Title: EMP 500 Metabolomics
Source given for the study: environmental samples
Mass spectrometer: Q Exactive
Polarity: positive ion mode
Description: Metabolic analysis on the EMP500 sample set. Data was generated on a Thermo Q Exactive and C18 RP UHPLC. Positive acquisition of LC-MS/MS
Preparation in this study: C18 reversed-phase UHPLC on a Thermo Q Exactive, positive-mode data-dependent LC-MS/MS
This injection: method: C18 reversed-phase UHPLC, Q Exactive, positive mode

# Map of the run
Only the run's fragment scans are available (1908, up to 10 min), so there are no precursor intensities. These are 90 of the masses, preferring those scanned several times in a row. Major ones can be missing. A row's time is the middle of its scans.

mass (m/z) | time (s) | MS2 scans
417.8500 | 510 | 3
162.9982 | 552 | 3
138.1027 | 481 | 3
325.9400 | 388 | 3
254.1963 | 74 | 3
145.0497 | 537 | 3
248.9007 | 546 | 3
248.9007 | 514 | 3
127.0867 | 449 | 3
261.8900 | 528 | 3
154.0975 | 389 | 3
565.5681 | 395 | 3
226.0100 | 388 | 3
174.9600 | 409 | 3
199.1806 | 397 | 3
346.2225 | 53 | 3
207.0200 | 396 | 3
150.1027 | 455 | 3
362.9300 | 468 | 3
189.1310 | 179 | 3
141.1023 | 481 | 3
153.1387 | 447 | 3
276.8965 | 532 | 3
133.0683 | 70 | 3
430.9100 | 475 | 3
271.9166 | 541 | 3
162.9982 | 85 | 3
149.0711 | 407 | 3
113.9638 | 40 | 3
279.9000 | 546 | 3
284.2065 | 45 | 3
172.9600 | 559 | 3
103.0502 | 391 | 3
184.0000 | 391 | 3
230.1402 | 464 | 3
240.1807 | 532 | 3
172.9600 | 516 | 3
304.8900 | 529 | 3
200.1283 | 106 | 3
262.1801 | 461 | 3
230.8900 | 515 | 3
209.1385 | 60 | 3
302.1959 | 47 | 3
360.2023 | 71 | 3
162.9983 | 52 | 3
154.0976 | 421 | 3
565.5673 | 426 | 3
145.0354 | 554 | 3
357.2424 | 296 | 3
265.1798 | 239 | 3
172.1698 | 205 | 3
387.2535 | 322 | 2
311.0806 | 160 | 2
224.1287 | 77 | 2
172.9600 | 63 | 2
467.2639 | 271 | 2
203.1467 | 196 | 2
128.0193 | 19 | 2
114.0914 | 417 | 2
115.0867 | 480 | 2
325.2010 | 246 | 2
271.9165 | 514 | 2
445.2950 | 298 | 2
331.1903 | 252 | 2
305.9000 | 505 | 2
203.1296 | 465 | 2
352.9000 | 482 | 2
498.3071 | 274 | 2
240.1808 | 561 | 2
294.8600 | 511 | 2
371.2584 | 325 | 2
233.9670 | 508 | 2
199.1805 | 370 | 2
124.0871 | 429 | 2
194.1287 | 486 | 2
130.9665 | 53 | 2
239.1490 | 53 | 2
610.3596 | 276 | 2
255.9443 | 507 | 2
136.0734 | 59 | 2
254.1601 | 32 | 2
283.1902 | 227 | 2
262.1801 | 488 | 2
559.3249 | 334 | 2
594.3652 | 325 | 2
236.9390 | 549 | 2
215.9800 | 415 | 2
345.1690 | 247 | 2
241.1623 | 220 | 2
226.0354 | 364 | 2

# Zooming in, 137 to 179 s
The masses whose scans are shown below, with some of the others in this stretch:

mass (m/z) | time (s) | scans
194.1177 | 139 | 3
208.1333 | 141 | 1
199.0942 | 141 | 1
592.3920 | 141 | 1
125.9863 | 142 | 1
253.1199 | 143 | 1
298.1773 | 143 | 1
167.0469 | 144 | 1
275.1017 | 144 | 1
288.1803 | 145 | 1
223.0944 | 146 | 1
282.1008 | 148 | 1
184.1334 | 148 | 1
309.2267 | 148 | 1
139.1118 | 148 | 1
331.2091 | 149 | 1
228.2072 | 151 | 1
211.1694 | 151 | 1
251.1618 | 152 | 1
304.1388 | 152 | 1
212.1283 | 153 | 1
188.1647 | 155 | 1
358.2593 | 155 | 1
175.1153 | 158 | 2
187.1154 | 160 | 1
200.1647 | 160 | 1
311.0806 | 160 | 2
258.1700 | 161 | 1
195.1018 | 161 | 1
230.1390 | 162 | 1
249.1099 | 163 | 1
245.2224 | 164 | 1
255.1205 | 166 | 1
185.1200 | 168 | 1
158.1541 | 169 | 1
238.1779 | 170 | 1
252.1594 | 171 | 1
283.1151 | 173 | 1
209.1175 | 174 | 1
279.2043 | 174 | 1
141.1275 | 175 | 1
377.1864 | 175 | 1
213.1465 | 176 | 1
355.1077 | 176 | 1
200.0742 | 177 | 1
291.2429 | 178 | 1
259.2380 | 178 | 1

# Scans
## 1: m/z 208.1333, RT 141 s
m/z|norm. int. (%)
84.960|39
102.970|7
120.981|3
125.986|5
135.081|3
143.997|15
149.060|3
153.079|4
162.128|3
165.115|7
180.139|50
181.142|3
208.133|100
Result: The ion is C12H18NO2+. Another ion of the same compound would help confirm this.

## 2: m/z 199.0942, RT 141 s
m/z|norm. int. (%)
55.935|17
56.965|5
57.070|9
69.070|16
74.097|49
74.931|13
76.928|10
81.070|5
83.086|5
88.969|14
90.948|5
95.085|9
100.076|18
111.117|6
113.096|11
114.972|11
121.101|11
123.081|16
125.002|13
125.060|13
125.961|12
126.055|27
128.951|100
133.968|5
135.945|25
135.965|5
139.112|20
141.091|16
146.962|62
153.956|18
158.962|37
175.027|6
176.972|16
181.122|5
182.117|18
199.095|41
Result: The ion is C8H16NaO4+. Another ion of the same compound would help confirm this. Much of the strong signal is not assigned to this ion.

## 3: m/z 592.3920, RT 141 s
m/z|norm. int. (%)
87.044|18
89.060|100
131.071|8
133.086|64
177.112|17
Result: C26H58NO13+; most likely C26H54O13 as [M+NH4]+. No structure assigned. Confidence 0.75. Class: Organooxygen compounds.
Candidates for C26H54O13 [M+NH4]+, with the chance of each: CCOCCOCCOCCOCCOCCOCCOCCOCCOCCOCCOCCOCCO: 0.43 | OCCOCCOCCOCCOCCOCCCCOCCOCCOCCOCCOCCOCCO: 0.05 | none of these: 0.52
Fragment ions: 177.112 C8H17O4+ | 133.086 C6H13O3+ | 131.071 C6H11O3+ | 89.060 C4H9O2+ | 87.044 C4H7O2+

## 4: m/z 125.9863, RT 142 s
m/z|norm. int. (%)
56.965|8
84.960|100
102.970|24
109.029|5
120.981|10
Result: Probably not a sample metabolite as such: calcium adduct ion, CaC3H4NO2+. Confidence 0.65.

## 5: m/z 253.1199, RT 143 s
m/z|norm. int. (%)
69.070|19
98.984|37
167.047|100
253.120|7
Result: Tentative composition C10H22O5P+. Confidence 0.71.
Candidates for C10H21O5P [M+H]+, with the chance of each: CC(C)(CO)COP1(=O)OCC(C)(C)CO1 (in silico): 0.14 | CCC(OP1(=O)OCC(C)(C)CO1)C(C)O: 0.07 | none of these: 0.79
Fragment ions: 253.120 C10H22O5P+ precursor | 167.047 C5H12O4P+ (C5H10O lost) | 98.984 H4O4P+ | 69.070 C5H9+

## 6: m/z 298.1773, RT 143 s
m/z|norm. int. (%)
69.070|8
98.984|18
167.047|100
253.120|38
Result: Tentative composition C17H25NNaO2+. Another ion of the same compound would help confirm this. Confidence 0.67.
Fragment ions: 253.120 C15H18NaO2+ (C2H7N lost) | 167.047 C10H8NaO+ | 69.070 C5H9+

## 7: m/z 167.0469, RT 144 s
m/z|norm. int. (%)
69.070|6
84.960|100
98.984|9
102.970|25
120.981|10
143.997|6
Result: Tentative composition C10H8NaO+. Another ion of the same compound would help confirm this. Much of the strong signal is not assigned to this ion.

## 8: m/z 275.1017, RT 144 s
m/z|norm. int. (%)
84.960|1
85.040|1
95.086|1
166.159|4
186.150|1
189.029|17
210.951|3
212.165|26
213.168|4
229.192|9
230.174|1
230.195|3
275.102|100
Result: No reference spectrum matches. Formula: undetermined. Small ions: 85.040 C3H5N2O+.

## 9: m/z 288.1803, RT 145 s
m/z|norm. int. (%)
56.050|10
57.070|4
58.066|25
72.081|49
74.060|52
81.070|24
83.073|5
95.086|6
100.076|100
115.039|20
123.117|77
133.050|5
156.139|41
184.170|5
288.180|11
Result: [M+H]+ of C14H25NO5, probably COC(=O)CCC(=O)OC1CC(C)(C)N(O)C(C)(C)C1. Confidence 0.73.
Candidates for C14H25NO5 [M+H]+, with the chance of each: COC(=O)CCC(=O)OC1CC(C)(C)N(O)C(C)(C)C1: 0.73 | none of these: 0.27
Fragment ions: 288.180 C14H26NO5+ precursor | 184.170 C11H22NO+ | 156.139 C9H18NO+ | 133.050 C5H9O4+ | 123.117 C9H15+ | 115.039 C5H7O3+ | 100.076 C5H10NO+ | 95.086 C7H11+ | 81.070 C6H9+ | 74.060 C3H8NO+ | 72.081 C4H10N+ | 58.066 C3H8N+ | 57.070 C4H9+ | 56.050 C3H6N+

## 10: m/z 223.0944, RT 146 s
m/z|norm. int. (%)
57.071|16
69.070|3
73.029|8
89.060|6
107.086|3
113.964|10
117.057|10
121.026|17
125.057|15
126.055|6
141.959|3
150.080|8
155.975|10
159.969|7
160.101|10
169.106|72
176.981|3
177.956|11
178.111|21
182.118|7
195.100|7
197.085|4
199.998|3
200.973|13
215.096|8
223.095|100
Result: Tentative composition C10H16NaO4+. A better scan would help confirm this.

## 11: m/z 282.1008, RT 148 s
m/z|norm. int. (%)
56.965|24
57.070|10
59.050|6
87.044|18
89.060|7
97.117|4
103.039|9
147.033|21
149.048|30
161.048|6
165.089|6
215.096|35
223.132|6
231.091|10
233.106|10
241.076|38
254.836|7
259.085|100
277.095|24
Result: Probably not a sample metabolite as such: calcium adduct ion, CaC12H20NO4+. Confidence 0.58.

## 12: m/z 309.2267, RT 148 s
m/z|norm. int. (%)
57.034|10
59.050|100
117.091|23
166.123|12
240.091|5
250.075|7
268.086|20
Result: C15H33O6+; most likely C15H32O6 as [M+H]+. No structure assigned. Confidence 0.85. Class: Organooxygen compounds. A better scan would help confirm this.
Candidates for C15H32O6 [M+H]+, with the chance of each: PPG (5), CC(O)COC(C)COC(C)COC(C)COC(C)CO: 0.27 | CC(O)COCC(C)OC(C)COCC(C)OC(C)CO: 0.04 | CC(O)COC(C)COCC(C)OCC(C)OCC(C)O: 0.03 | none of these: 0.66
Fragment ions: 117.091 C6H13O2+ | 59.050 C3H7O+ | 57.034 C3H5O+

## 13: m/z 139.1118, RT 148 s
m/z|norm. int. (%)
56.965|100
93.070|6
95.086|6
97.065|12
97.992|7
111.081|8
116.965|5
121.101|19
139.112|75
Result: The ion is C9H15O+.

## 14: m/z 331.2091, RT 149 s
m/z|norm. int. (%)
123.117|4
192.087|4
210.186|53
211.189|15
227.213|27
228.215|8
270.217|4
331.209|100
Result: Elutes with scan 12, and the two masses fit one molecule, C15H32O6, as [M+H]+ there and [M+Na]+ here. That would make the ion C15H32NaO6+.

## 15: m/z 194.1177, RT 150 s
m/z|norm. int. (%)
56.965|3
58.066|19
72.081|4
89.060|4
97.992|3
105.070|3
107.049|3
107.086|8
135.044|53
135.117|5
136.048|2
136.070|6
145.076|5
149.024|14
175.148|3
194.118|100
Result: C11H16NO2+; most likely C11H15NO2 as [M+H]+. No structure assigned. Confidence 0.86.
Fragment ions: 194.118 C11H16NO2+ precursor | 135.117 C10H15+ (CHNO2 lost) | 135.044 C8H7O2+ (C3H9N lost) | 107.086 C8H11+ (C3H5NO2 lost) | 107.049 C7H7O+ (C4H9NO lost) | 105.070 C8H9+ (C3H7NO2 lost) | 72.081 C4H10N+ | 58.066 C3H8N+

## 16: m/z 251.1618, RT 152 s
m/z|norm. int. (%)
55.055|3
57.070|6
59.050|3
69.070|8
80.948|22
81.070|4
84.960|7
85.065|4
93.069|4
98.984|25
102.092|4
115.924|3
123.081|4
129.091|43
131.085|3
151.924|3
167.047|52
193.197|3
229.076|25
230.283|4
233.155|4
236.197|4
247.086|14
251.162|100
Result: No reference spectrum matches. Formula: undetermined. Small ions: 131.085 C10H11+, 102.092 C5H12NO+, 93.069 C7H9+, 85.065 C5H9O+, 81.070 C6H9+, 69.070 C5H9+, 59.050 C3H7O+, 57.070 C4H9+, 55.055 C4H7+.

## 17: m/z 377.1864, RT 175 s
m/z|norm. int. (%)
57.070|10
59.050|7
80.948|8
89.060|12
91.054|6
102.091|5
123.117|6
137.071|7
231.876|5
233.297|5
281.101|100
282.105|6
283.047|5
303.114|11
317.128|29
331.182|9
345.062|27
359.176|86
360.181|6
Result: C23H25N2O3+; most likely C23H24N2O3 as [M+H]+. No structure assigned. A better scan would help confirm this. Confidence 0.84.
Fragment ions: 359.176 C23H23N2O2+ (H2O lost) | 331.182 C22H23N2O+ (CH2O2 lost) | 317.128 C20H17N2O2+ (C3H8O lost) | 303.114 C19H15N2O2+ (C4H10O lost) | 137.071 C7H9N2O+ | 123.117 C9H15+ | 102.091 C5H12NO+ | 91.054 C7H7+ | 59.050 C3H7O+ | 57.070 C4H9+

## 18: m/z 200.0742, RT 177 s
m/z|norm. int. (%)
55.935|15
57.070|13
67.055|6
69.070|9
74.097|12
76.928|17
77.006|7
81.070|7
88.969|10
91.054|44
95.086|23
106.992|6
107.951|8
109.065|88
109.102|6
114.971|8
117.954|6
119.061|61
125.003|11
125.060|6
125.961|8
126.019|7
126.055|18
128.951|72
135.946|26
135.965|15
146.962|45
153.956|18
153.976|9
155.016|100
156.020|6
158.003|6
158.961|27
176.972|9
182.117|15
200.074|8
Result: C9H14NO2S+; most likely C9H13NO2S as [M+H]+. No structure assigned. Much of the strong signal is not assigned to this ion.

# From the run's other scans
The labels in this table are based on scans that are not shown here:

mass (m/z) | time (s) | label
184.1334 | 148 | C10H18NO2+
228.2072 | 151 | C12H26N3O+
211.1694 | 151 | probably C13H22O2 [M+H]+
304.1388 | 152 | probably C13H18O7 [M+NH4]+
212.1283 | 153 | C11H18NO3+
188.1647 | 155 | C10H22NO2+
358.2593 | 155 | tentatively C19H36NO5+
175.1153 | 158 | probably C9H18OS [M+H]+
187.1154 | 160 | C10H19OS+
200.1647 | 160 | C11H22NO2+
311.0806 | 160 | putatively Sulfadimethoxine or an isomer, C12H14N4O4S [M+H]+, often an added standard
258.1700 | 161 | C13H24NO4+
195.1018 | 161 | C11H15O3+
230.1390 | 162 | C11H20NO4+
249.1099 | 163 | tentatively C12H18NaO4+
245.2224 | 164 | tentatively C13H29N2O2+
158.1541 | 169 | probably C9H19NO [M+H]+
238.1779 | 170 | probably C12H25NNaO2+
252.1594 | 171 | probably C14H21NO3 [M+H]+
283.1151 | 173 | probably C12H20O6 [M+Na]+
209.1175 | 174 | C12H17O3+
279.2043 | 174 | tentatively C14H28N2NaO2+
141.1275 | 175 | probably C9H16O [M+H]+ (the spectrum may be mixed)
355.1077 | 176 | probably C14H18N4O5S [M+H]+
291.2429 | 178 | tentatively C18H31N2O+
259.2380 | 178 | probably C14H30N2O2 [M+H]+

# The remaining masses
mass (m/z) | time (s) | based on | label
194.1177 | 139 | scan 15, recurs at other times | probably C11H15NO2 [M+H]+ (perhaps background, or a peak's tail)
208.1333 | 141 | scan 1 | probably C12H18NO2+
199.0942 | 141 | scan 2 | probably C8H16NaO4+ (the spectrum may be mixed)
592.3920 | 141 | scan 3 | probably C26H54O13 [M+NH4]+, in a PEG-type series, so probably a contaminant
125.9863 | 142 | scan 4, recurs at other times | probably a calcium adduct ion (perhaps background, or a peak's tail)
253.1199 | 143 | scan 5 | tentatively C10H22O5P+
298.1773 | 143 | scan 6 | tentatively C17H25NNaO2+
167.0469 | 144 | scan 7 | tentatively C10H8NaO+ (the spectrum may be mixed)
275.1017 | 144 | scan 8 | no label
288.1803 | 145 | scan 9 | likely COC(=O)CCC(=O)OC1CC(C)(C)N(O)C(C)(C)C1, C14H25NO5 [M+H]+, usually a lab contaminant
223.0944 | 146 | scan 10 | tentatively C10H16NaO4+
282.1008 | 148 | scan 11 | probably a calcium adduct ion
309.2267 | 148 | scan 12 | probably C15H32O6 [M+H]+
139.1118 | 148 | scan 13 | probably C9H15O+
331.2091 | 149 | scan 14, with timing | probably [M+Na]+ of the molecule that gives 309.2267 (C15H32O6)
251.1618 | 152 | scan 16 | no label
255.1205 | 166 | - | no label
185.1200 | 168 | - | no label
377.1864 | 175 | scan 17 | probably C23H24N2O3 [M+H]+
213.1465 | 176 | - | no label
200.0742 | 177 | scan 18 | probably C9H13NO2S [M+H]+ (the spectrum may be mixed)

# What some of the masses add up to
- At 148 s, 2 masses probably come from one molecule, C15H32O6: 309.2267 [M+H]+ and 331.2091 [M+Na]+.